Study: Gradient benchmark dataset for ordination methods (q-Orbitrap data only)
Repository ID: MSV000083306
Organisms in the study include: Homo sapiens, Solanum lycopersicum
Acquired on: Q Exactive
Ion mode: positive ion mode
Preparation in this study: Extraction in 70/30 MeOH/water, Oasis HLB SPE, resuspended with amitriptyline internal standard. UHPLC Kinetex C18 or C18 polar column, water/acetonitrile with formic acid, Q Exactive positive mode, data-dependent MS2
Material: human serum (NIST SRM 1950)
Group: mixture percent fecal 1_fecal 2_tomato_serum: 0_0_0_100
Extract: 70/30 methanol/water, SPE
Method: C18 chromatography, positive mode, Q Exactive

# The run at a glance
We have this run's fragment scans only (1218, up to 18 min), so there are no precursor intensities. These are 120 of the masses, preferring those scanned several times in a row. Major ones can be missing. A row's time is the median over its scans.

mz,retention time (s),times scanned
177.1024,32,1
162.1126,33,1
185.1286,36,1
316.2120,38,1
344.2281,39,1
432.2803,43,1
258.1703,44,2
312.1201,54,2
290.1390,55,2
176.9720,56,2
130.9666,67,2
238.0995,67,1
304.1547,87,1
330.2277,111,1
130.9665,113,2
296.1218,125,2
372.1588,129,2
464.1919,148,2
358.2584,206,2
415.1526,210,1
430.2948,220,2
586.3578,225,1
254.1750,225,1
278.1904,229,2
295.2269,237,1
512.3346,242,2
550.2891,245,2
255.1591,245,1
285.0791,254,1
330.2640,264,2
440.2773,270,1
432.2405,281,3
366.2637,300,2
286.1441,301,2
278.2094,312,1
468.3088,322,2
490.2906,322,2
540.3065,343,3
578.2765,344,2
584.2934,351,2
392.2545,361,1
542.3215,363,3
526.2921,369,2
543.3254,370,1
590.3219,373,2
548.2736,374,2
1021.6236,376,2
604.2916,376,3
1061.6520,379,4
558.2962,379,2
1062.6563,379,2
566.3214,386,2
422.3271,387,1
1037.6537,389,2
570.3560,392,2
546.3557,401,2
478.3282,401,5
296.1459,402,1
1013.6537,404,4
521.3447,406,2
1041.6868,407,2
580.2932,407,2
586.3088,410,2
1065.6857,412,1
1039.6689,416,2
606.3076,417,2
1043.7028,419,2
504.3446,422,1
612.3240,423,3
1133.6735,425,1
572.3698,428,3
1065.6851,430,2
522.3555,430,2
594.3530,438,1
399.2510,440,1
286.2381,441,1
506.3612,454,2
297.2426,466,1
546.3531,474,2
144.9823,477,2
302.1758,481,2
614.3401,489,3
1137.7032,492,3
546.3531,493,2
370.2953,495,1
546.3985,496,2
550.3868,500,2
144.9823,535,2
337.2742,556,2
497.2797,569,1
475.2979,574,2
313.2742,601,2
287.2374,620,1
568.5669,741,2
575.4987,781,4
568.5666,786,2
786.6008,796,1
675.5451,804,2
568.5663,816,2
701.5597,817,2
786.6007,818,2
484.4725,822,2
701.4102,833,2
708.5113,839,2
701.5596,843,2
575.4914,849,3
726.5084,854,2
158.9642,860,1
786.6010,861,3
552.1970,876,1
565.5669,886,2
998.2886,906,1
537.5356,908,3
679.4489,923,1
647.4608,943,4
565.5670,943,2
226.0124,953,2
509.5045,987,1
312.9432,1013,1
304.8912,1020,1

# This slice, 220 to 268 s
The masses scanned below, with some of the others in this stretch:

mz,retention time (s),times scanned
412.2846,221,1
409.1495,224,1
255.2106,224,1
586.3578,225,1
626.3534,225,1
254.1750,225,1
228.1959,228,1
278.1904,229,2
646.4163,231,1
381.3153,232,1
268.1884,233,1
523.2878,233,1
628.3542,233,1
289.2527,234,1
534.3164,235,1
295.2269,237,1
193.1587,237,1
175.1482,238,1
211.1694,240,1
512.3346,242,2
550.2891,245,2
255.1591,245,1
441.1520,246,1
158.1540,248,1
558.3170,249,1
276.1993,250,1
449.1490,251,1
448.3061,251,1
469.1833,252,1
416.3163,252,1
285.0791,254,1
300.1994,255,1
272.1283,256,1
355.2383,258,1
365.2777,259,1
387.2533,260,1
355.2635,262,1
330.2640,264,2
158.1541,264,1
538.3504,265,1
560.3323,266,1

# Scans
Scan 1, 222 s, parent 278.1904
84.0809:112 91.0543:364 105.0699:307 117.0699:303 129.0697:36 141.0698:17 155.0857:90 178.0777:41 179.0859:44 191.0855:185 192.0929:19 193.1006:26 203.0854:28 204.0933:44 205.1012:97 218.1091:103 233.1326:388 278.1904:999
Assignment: Amitriptyline, C20H23N, [M+H]+, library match (level 2). SMILES c1cccc2c1C(=CCCN(C)C)c1ccccc1CC2. Belongs to Benzenoids / Dibenzocycloheptenes.
Peaks: 278.1904: C20H24N+ (precursor); 233.1326: C18H17+ (loss of C2H7N); 218.1091: C17H14+•; 205.1012: C16H13+ (*C=C1c2ccccc2CCc2ccccc21); 204.0933: C16H12+•; 193.1006: C15H13+ (loss of C5H11N); 191.0855: C15H11+ (loss of C5H13N); 179.0859: C14H11+ (loss of C6H13N); 178.0777: C14H10+•; 155.0857: C12H11+ (loss of C8H13N); 141.0698: C11H9+ (loss of C9H15N); 129.0697: C10H9+ (loss of C10H15N); 117.0699: C9H9+ (loss of C11H15N); 105.0699: C8H9+ (loss of C12H15N); 91.0543: C7H7+ benzyl/tropylium; 84.0809: C5H10N+ (loss of C15H14)

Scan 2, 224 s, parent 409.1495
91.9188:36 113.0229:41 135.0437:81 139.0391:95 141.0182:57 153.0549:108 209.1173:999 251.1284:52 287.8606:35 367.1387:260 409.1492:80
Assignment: Level 4: C20H24O9 | [M+H]+.
Peaks: 409.1492: C20H25O9+ (precursor); 367.1387: C18H23O8+ (loss of C2H2O); 251.1284: C14H19O4+ (loss of C6H6O5); 209.1173: C12H17O3+; 153.0549: C8H9O3+; 141.0182: C6H5O4+; 139.0391: C7H7O3+; 135.0437: C8H7O2+; 113.0229: C5H5O3+

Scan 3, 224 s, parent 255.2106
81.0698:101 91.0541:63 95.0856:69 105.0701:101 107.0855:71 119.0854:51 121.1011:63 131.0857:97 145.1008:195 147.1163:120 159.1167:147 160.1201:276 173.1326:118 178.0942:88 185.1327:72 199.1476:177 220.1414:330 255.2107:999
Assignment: Ion formula probably C19H27+.
Peaks: 255.2107: C19H27+ (precursor); 199.1476: C15H19+ (loss of C4H8); 185.1327: C14H17+ (loss of C5H10); 173.1326: C13H17+ (loss of C6H10); 159.1167: C12H15+ (loss of C7H12); 147.1163: C11H15+ (loss of C8H12); 145.1008: C11H13+ (loss of C8H14); 131.0857: C10H11+ (loss of C9H16); 121.1011: C9H13+ (loss of C10H14); 119.0854: C9H11+ (loss of C10H16); 107.0855: C8H11+ (loss of C11H16); 105.0701: C8H9+ (loss of C11H18); 95.0856: C7H11+ (loss of C12H16); 91.0541: C7H7+ (loss of C12H20); 81.0698: C6H9+ (loss of C13H18)

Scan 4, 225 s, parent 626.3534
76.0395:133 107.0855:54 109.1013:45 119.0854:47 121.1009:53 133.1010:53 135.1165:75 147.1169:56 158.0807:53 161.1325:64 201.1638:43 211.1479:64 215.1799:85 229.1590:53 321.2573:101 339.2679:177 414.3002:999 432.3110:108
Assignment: Likely formula C32H51NO11 ([M+H]+, ion C32H52NO11+).
Peaks: 432.3110: C26H42NO4+ (loss of C6H10O7); 414.3002: C26H40NO3+; 339.2679: C24H35O+; 321.2573: C24H33+; 229.1590: C16H21O+; 215.1799: C16H23+; 211.1479: C16H19+; 201.1638: C15H21+; 161.1325: C12H17+; 158.0807: C7H12NO3+; 147.1169: C11H15+; 135.1165: C10H15+; 133.1010: C10H13+; 121.1009: C9H13+; 119.0854: C9H11+; 109.1013: C8H13+; 107.0855: C8H11+; 76.0395: C2H6NO2+
Structure candidates for C32H51NO11 [M+H]+, most likely first: Glycochenodeoxycholic acid 3-glucuronide, CC(CCC(=O)NCC(=O)O)C1CCC2C3C(O)CC4CC(OC5OC(C(=O)O)C(O)C(O)C5O)CCC4(C)C3CCC12C 17%; CC(CCC(=O)NCC(=O)O)C1CCC2C3CCC4CC(OC5OC(C(=O)O)C(O)C(O)C5O)CCC4(C)C3CC(O)C12C (in silico) 12%; other 71%

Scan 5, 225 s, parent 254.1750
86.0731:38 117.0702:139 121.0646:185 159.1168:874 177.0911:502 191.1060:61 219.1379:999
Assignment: Likely formula C14H20O3 ([M+NH4]+, ion C14H24NO3+). Class: Prenol lipids.
Peaks: 219.1379: C14H19O2+ (loss of H2O + NH3); 191.1060: C12H15O2+; 177.0911: C11H13O2+; 159.1168: C12H15+; 121.0646: C8H9O+ (loss of C6H15NO2); 117.0702: C9H9+

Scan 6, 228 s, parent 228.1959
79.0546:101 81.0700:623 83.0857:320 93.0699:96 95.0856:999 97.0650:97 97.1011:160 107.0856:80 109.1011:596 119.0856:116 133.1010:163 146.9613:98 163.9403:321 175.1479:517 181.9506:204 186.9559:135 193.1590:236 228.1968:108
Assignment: Composition C13H26NO2+; not identified further. Class: Fatty Acyls.
Peaks: 228.1968: C13H26NO2+ (precursor); 193.1590: C13H21O+ (loss of H2O + NH3); 175.1479: C13H19+ (loss of 2 H2O + NH3); 133.1010: C10H13+; 119.0856: C9H11+; 109.1011: C8H13+ (loss of C5H13NO2); 107.0856: C8H11+; 97.1011: C7H13+ (loss of C6H13NO2); 97.0650: C6H9O+ (loss of C7H17NO); 95.0856: C7H11+ (loss of C6H15NO2); 93.0699: C7H9+; 83.0857: C6H11+ (loss of C7H15NO2); 81.0700: C6H9+ (loss of C7H17NO2); 79.0546: C6H7+

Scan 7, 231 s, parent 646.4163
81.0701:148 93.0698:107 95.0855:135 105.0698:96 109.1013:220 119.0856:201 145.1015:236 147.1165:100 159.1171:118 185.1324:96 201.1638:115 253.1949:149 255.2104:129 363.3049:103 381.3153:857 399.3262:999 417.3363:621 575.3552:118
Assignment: Likely formula C33H56O11 ([M+NH4]+, ion C33H60NO11+). Class: Steroids and steroid derivatives.
Peaks: 417.3363: C27H45O3+; 255.2104: C19H27+; 253.1949: C19H25+; 201.1638: C15H21+; 185.1324: C14H17+; 159.1171: C12H15+; 147.1165: C11H15+; 145.1015: C11H13+; 119.0856: C9H11+; 109.1013: C8H13+; 105.0698: C8H9+; 95.0855: C7H11+; 93.0698: C7H9+; 81.0701: C6H9+

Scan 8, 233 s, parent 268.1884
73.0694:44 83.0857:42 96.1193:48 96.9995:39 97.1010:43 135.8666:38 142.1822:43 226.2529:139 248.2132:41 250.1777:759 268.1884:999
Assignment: Neutral losses: H2O to 250.1777. By mass alone: 97.1010 C7H13+, 83.0857 C6H11+.

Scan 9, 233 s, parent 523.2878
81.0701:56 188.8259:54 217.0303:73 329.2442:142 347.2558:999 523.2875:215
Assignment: Likely formula C26H44O9 ([M+Na]+, ion C26H44NaO9+).
Peaks: 523.2875: C26H44NaO9+ (precursor); 347.2558: C20H36NaO3+ (loss of C6H8O6); 329.2442: C20H34NaO2+ (loss of C6H10O7); 81.0701: C6H9+

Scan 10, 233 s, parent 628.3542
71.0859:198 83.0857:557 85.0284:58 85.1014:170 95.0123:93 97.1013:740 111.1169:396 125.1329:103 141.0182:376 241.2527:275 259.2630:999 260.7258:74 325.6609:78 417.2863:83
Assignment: Likely formula C28H50O14 ([M+NH4]+, ion C28H54NO14+).
Peaks: 417.2863: C22H41O7+; 259.2630: C16H35O2+; 241.2527: C16H33O+; 141.0182: C6H5O4+; 125.1329: C9H17+; 111.1169: C8H15+; 97.1013: C7H13+; 95.0123: C5H3O2+; 85.1014: C6H13+; 85.0284: C4H5O2+; 83.0857: C6H11+; 71.0859: C5H11+

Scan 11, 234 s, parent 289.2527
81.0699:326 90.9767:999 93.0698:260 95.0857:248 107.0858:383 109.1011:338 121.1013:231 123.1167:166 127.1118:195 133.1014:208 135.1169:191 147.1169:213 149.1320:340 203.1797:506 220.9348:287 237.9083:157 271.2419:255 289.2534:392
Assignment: Composition C20H33O+; not identified further.
Peaks: 289.2534: C20H33O+ (precursor); 271.2419: C20H31+ (loss of H2O); 203.1797: C15H23+ (loss of C5H10O); 149.1320: C11H17+ (loss of C9H16O); 147.1169: C11H15+ (loss of C9H18O); 135.1169: C10H15+ (loss of C10H18O); 133.1014: C10H13+ (loss of C10H20O); 127.1118: C8H15O+ (loss of C12H18); 123.1167: C9H15+ (loss of C11H18O); 121.1013: C9H13+ (loss of C11H20O); 109.1011: C8H13+ (loss of C12H20O); 107.0858: C8H11+ (loss of C12H22O); 95.0857: C7H11+ (loss of C13H22O); 93.0698: C7H9+ (loss of C13H24O); 81.0699: C6H9+
Structure candidates for C20H32O [M+H]+, most likely first: Ethylestrenol, CCC1(O)CCC2C3CCC4=CCCCC4C3CCC21C 7%; CC12C=CC3(CCC4C(C)(CO)CCCC4(C)C3CC1)C2 4%; other 89%

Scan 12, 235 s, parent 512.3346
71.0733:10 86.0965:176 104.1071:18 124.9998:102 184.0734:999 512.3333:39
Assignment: Composition C24H51NO8P+; not identified further.
Peaks: 512.3333: C24H51NO8P+ (precursor); 184.0734: C5H15NO4P+; 124.9998: C2H6O4P+; 86.0965: C5H12N+

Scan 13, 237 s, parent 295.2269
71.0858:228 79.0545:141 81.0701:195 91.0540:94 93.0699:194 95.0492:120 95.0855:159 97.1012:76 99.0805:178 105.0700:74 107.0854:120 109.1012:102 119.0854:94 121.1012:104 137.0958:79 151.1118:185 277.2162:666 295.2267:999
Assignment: Likely formula C18H30O3 ([M+H]+, ion C18H31O3+). Class: Fatty Acyls.
Peaks: 295.2267: C18H31O3+ (precursor); 277.2162: C18H29O2+ (loss of H2O); 151.1118: C10H15O+ (loss of C8H16O2); 137.0958: C9H13O+ (loss of C9H18O2); 121.1012: C9H13+ (loss of C9H18O3); 119.0854: C9H11+ (loss of C9H20O3); 109.1012: C8H13+ (loss of C10H18O3); 107.0854: C8H11+ (loss of C10H20O3); 105.0700: C8H9+ (loss of C10H22O3); 99.0805: C6H11O+ (loss of C12H20O2); 97.1012: C7H13+ (loss of C11H18O3); 95.0855: C7H11+; 95.0492: C6H7O+; 93.0699: C7H9+; 91.0540: C7H7+; 81.0701: C6H9+; 79.0545: C6H7+; 71.0858: C5H11+

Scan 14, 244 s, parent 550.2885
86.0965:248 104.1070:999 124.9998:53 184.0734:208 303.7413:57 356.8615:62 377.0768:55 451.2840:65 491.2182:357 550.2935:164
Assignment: By mass alone: 104.1070 C5H14NO+, 86.0965 C5H12N+.

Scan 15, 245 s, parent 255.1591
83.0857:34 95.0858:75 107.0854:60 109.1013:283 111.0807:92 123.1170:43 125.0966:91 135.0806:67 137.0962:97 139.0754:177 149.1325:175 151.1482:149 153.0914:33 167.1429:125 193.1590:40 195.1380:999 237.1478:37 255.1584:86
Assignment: Composition C14H23O4+; not identified further.
Peaks: 255.1584: C14H23O4+ (precursor); 195.1380: C12H19O2+ (loss of C2H4O2); 167.1429: C11H19O+ (loss of C3H4O3); 151.1482: C11H19+ (loss of C3H4O4); 149.1325: C11H17+ (loss of C3H6O4); 139.0754: C8H11O2+ (loss of C6H12O2); 137.0962: C9H13O+ (loss of C5H10O3); 135.0806: C9H11O+ (loss of C5H12O3); 125.0966: C8H13O+ (loss of C6H10O3); 123.1170: C9H15+ (loss of C5H8O4); 111.0807: C7H11O+ (loss of C7H12O3); 109.1013: C8H13+ (loss of C6H10O4); 107.0854: C8H11+ (loss of C6H12O4); 95.0858: C7H11+ (loss of C7H12O4)

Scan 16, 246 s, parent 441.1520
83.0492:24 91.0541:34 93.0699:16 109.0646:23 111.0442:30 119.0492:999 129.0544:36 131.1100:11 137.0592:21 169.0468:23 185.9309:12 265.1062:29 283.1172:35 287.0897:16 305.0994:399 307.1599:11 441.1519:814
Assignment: Likely formula C22H26O8 ([M+Na]+, ion C22H26NaO8+). Class: Benzene and substituted derivatives.
Peaks: 441.1519: C22H26NaO8+ (precursor); 305.0994: C14H18NaO6+ (loss of C8H8O2); 119.0492: C8H7O+

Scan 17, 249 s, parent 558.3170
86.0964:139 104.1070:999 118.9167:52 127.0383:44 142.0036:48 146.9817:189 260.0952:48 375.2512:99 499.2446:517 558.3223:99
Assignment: Likely formula C26H50NO8P ([M+Na]+, ion C26H50NNaO8P+). Class: Glycerophospholipids.
Peaks: 558.3223: C26H50NNaO8P+ (precursor); 499.2446: C23H41NaO8P+ (loss of C3H9N); 375.2512: C21H36NaO4+ (loss of C5H14NO4P); 146.9817: C2H5NaO4P+; 127.0383: C6H7O3+; 104.1070: C5H14NO+; 86.0964: C5H12N+

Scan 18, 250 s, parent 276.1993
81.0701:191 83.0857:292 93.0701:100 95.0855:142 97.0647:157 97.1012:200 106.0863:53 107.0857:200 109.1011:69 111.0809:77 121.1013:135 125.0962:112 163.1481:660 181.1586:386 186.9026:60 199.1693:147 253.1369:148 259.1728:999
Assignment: Best formula C14H29NO2S as [M+H]+; not identified further.
Peaks: 259.1728: C14H27O2S+ (loss of NH3); 199.1693: C12H23O2+ (loss of C2H7NS); 181.1586: C12H21O+; 163.1481: C12H19+; 125.0962: C8H13O+; 121.1013: C9H13+; 111.0809: C7H11O+; 109.1011: C8H13+; 107.0857: C8H11+; 106.0863: C4H12NO2+ (loss of C10H18S); 97.1012: C7H13+ (loss of C7H17NO2S); 97.0647: C6H9O+; 95.0855: C7H11+; 93.0701: C7H9+; 83.0857: C6H11+ (loss of C8H19NO2S); 81.0701: C6H9+

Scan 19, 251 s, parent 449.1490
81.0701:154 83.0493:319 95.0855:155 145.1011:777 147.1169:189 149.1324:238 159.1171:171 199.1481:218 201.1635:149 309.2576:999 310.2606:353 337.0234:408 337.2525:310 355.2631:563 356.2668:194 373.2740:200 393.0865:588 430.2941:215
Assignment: Neutral losses: C4H8 to 393.0865. By mass alone: 159.1171 C12H15+, 149.1324 C11H17+, 147.1169 C11H15+, 145.1011 C11H13+, 95.0855 C7H11+, 83.0493 C5H7O+, 81.0701 C6H9+.

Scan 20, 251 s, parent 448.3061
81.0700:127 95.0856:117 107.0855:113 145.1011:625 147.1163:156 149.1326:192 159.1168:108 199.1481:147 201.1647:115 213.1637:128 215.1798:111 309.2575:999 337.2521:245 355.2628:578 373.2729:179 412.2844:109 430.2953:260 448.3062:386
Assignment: Composition C26H42NO5+; not identified further. Class: Steroids and steroid derivatives.
Peaks: 448.3062: C26H42NO5+ (precursor); 430.2953: C26H40NO4+ (loss of H2O); 412.2844: C26H38NO3+ (loss of 2 H2O); 373.2729: C24H37O3+ (loss of C2H5NO2); 355.2628: C24H35O2+ (loss of C2H7NO3); 337.2521: C24H33O+; 309.2575: C23H33+ (loss of C3H9NO5); 215.1798: C16H23+; 213.1637: C16H21+; 201.1647: C15H21+; 199.1481: C15H19+; 159.1168: C12H15+; 149.1326: C11H17+; 147.1163: C11H15+; 145.1011: C11H13+; 107.0855: C8H11+; 95.0856: C7H11+; 81.0700: C6H9+

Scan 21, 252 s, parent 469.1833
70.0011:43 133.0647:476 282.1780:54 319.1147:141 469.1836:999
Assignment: Composition C24H30NaO8+; not identified further.
Peaks: 469.1836: C24H30NaO8+ (precursor); 319.1147: C15H20NaO6+ (loss of C9H10O2); 133.0647: C9H9O+
Structure candidates for C24H30O8 [M+Na]+, most likely first: CC=Cc1cc(OC)c(OC(C)C(OC(C)=O)c2cc(OC)c(O)c(OC)c2)c(OC)c1 11%; other 89%

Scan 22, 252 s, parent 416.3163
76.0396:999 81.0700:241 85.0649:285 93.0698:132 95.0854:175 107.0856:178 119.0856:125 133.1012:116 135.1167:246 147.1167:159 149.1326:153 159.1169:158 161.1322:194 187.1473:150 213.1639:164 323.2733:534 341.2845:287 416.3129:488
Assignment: C26H43NO4, seen as [M+H-H2O]+. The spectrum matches Glycolithocholic acid, O=C(CCC(C)C1CCC2C3CCC4CC(O)CCC4(C)C3CCC12C)NCC(=O)O (MSI level 2).
Peaks: 416.3129: C26H42NO3+ (precursor); 341.2845: C24H37O+ (loss of C2H5NO2); 323.2733: C24H35+ (loss of C2H7NO3); 213.1639: C16H21+; 187.1473: C14H19+; 161.1322: C12H17+; 159.1169: C12H15+; 149.1326: C11H17+; 147.1167: C11H15+; 135.1167: C10H15+; 133.1012: C10H13+; 119.0856: C9H11+; 107.0856: C8H11+; 95.0854: C7H11+; 93.0698: C7H9+; 85.0649: C5H9O+; 81.0700: C6H9+; 76.0396: C2H6NO2+

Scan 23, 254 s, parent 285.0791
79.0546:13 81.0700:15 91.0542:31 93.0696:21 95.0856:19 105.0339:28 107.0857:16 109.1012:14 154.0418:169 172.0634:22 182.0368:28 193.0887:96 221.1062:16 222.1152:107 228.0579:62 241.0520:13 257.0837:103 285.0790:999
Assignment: Likely formula C16H13ClN2O ([M+H]+, ion C16H14ClN2O+). Class: Benzodiazepines.
Peaks: 285.0790: C16H14ClN2O+ (precursor); 257.0837: C15H14ClN2+ (loss of CO); 241.0520: C14H10ClN2+ (loss of C2H4O); 228.0579: C14H11ClN+ (loss of C2H3NO); 222.1152: C15H14N2+•; 193.0887: C14H11N+•; 182.0368: C9H9ClNO+ (loss of C7H5N); 172.0634: C10H8N2O+•; 154.0418: C8H9ClN+ (loss of C8H5NO); 107.0857: C8H11+ (loss of C8H3ClN2O); 105.0339: C7H5O+ (loss of C9H9ClN2); 93.0696: C7H9+ (loss of C9H5ClN2O); 91.0542: C7H7+ (loss of C9H7ClN2O); 81.0700: C6H9+; 79.0546: C6H7+

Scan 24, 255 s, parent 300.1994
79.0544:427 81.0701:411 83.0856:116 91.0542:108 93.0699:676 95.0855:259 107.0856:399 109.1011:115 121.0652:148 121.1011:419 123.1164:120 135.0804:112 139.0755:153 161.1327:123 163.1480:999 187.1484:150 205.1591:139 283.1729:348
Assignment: Composition C16H30NO2S+; not identified further.
Peaks: 283.1729: C16H27O2S+ (loss of NH3); 205.1591: C14H21O+; 187.1484: C14H19+; 163.1480: C12H19+ (loss of C4H11NO2S); 161.1327: C12H17+; 139.0755: C8H11O2+ (loss of C8H19NS); 135.0804: C9H11O+; 123.1164: C9H15+ (loss of C7H15NO2S); 121.1011: C9H13+ (loss of C7H17NO2S); 121.0652: C8H9O+; 109.1011: C8H13+ (loss of C8H17NO2S); 107.0856: C8H11+ (loss of C8H19NO2S); 95.0855: C7H11+; 93.0699: C7H9+; 91.0542: C7H7+; 83.0856: C6H11+; 81.0701: C6H9+; 79.0544: C6H7+

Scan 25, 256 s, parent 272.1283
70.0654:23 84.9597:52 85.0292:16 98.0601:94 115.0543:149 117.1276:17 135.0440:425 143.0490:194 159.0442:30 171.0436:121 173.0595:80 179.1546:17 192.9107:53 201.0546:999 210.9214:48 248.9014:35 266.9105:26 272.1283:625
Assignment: Composition C16H18NO3+; not identified further. Class: Benzodioxoles.
Peaks: 272.1283: C16H18NO3+ (precursor); 201.0546: C12H9O3+ (loss of C4H9N); 173.0595: C11H9O2+ (loss of C5H9NO); 171.0436: C11H7O2+ (loss of C5H11NO); 143.0490: C10H7O+ (loss of C6H11NO2); 135.0440: C8H7O2+ (loss of C8H11NO); 115.0543: C9H7+ (loss of C7H11NO3); 98.0601: C5H8NO+ (loss of C11H10O2)

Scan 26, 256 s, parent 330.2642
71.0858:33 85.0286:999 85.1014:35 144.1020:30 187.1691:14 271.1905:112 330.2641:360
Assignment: Fragments are those of a acylcarnitine. Mass fits CAR 11:0, C18H35NO4, as [M+H]+.
Peaks: 330.2641: C18H36NO4+ (precursor); 271.1905: C15H27O4+ (loss of C3H9N); 85.0286: C4H5O2+

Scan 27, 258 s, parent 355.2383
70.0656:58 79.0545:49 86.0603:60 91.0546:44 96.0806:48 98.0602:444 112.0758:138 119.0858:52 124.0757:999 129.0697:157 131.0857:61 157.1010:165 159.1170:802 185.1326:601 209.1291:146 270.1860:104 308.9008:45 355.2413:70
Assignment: Ion formula probably C22H31N2O2+.
Peaks: 355.2413: C22H31N2O2+ (precursor); 270.1860: C18H24NO+ (loss of C4H7NO); 209.1291: C11H17N2O2+ (loss of C11H14); 185.1326: C14H17+ (loss of C8H14N2O2); 159.1170: C12H15+ (loss of C10H16N2O2); 157.1010: C12H13+ (loss of C10H18N2O2); 131.0857: C10H11+; 129.0697: C10H9+; 124.0757: C7H10NO+; 119.0858: C9H11+; 112.0758: C6H10NO+; 98.0602: C5H8NO+; 96.0806: C6H10N+; 91.0546: C7H7+; 86.0603: C4H8NO+; 79.0545: C6H7+; 70.0656: C4H8N+

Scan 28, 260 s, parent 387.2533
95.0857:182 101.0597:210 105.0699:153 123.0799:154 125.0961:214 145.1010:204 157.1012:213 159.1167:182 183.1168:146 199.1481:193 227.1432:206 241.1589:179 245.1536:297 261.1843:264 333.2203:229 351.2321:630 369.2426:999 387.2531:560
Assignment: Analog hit: cholic acid | CC(CCC(=O)O)C1CCC2C3C(O)CC4CC(O)CCC4(C)C3CC(O)C12C | [M+H-2H2O]+ | delta +13.9793 | +O -H2. Ion formula C24H35O4+. The scaffold is a hypothesis.
Peaks: 387.2531: C24H35O4+ (precursor); 369.2426: C24H33O3+ (loss of H2O); 351.2321: C24H31O2+ (loss of 2 H2O); 333.2203: C24H29O+ (loss of 3 H2O); 261.1843: C17H25O2+ (loss of C7H10O2); 245.1536: C16H21O2+ (loss of C8H14O2); 241.1589: C17H21O+ (loss of C7H14O3); 227.1432: C16H19O+ (loss of C8H16O3); 199.1481: C15H19+ (loss of C9H16O4); 183.1168: C14H15+; 159.1167: C12H15+; 157.1012: C12H13+; 145.1010: C11H13+; 123.0799: C8H11O+; 105.0699: C8H9+; 101.0597: C5H9O2+; 95.0857: C7H11+

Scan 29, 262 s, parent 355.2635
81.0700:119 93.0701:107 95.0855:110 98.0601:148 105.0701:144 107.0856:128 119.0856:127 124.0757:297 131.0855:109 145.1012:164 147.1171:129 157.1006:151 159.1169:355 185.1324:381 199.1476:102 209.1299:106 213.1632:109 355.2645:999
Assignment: Likely formula C24H38O4 ([M+H-2H2O]+, ion C24H35O2+). Class: Steroids and steroid derivatives.
Peaks: 355.2645: C24H35O2+ (precursor); 213.1632: C16H21+ (loss of C8H14O2); 199.1476: C15H19+ (loss of C9H16O2); 185.1324: C14H17+ (loss of C10H18O2); 159.1169: C12H15+ (loss of C12H20O2); 157.1006: C12H13+ (loss of C12H22O2); 147.1171: C11H15+; 145.1012: C11H13+; 131.0855: C10H11+; 119.0856: C9H11+; 107.0856: C8H11+; 105.0701: C8H9+; 95.0855: C7H11+; 93.0701: C7H9+; 81.0700: C6H9+
Structure candidates for C24H38O4 [M+H-2H2O]+, most likely first: Apocholic acid, CC(CCC(=O)O)C1CCC2=C3CCC4CC(O)CCC4(C)C3CC(O)C21C 10%; 7alpha,12alpha-Dihydroxy-5beta-chol-3-en-24-oic Acid, CC(CCC(=O)O)C1CCC2C3C(O)CC4C=CCCC4(C)C3CC(O)C12C 7%; 7alpha-hydroxy-3-oxo-5beta-cholan-24-oate, CC(CCC(=O)O)C1CCC2C3C(O)CC4CC(=O)CCC4(C)C3CCC12C 5%; other 78%

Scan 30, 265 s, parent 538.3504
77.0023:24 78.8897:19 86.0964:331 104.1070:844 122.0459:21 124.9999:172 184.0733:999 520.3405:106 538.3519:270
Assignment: [M+H]+ of LPC 18:1;O, C26H52NO8P.
Peaks: 538.3519: C26H53NO8P+ (precursor); 520.3405: C26H51NO7P+ (loss of H2O); 184.0733: C5H15NO4P+; 124.9999: C2H6O4P+; 104.1070: C5H14NO+; 86.0964: C5H12N+

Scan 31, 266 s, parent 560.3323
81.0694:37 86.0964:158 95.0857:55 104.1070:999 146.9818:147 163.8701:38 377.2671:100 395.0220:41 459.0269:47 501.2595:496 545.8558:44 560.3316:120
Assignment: Appears at about the same time as scan 30, and together they fit one molecule, C26H52NO8P, as [M+H]+ there and [M+Na]+ here. Likely the lipid LPC 18:1;O (C26H52NO8P, [M+Na]+).
Peaks: 560.3316: C26H52NNaO8P+ (precursor); 501.2595: C23H43NaO8P+ (loss of C3H9N); 377.2671: C21H38NaO4+ (loss of C5H14NO4P); 146.9818: C2H5NaO4P+; 104.1070: C5H14NO+; 95.0857: C7H11+; 86.0964: C5H12N+

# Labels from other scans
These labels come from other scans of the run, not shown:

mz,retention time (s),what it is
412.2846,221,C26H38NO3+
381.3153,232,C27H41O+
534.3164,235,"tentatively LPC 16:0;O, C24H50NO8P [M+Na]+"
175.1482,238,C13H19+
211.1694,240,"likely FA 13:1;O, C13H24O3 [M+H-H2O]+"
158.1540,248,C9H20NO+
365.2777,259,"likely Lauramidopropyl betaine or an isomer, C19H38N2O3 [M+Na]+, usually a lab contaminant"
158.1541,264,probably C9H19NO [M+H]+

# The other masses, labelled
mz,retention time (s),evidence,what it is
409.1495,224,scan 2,probably C20H24O9 [M+H]+
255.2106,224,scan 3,tentatively C19H27+
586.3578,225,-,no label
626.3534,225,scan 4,probably C32H51NO11 [M+H]+
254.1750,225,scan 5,probably C14H20O3 [M+NH4]+
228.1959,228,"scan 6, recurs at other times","C13H26NO2+ (perhaps background, or a peak's tail)"
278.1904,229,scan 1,"putatively Amitriptyline, C20H23N [M+H]+"
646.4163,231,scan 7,probably C33H56O11 [M+NH4]+
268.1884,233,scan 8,no label
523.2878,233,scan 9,probably C26H44O9 [M+Na]+
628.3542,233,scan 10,probably C28H50O14 [M+NH4]+
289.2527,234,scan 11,C20H33O+
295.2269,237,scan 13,probably C18H30O3 [M+H]+
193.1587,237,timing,probably [M+H-2H2O]+ of the molecule that gives 211.1694 (likely FA 13:1;O)
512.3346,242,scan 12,C24H51NO8P+
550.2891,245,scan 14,no label
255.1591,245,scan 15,C14H23O4+
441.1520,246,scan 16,probably C22H26O8 [M+Na]+
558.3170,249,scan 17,probably C26H50NO8P [M+Na]+
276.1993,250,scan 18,probably C14H29NO2S [M+H]+
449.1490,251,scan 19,no label
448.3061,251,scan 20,C26H42NO5+
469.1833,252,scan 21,C24H30NaO8+
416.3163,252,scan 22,"putatively Glycolithocholic acid, C26H43NO4 [M+H-H2O]+"
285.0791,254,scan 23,probably C16H13ClN2O [M+H]+
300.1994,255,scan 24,C16H30NO2S+
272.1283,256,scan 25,C16H18NO3+
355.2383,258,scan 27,tentatively C22H31N2O2+
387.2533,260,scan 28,C24H35O4+
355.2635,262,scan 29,probably C24H38O4 [M+H-2H2O]+
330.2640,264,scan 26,"CAR 11:0, C18H35NO4 [M+H]+"
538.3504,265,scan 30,"LPC 18:1;O, C26H52NO8P [M+H]+"
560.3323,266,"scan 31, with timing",probably [M+Na]+ of the molecule that gives 538.3504 (LPC 18:1;O)

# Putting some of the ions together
- At 240 s, 2 masses probably come from one molecule, likely FA 13:1;O (C13H24O3): 211.1694 [M+H-H2O]+ and 193.1587 [M+H-2H2O]+.
- At 265 s, 2 masses probably come from one molecule, LPC 18:1;O (C26H52NO8P): 538.3504 [M+H]+ and 560.3323 [M+Na]+.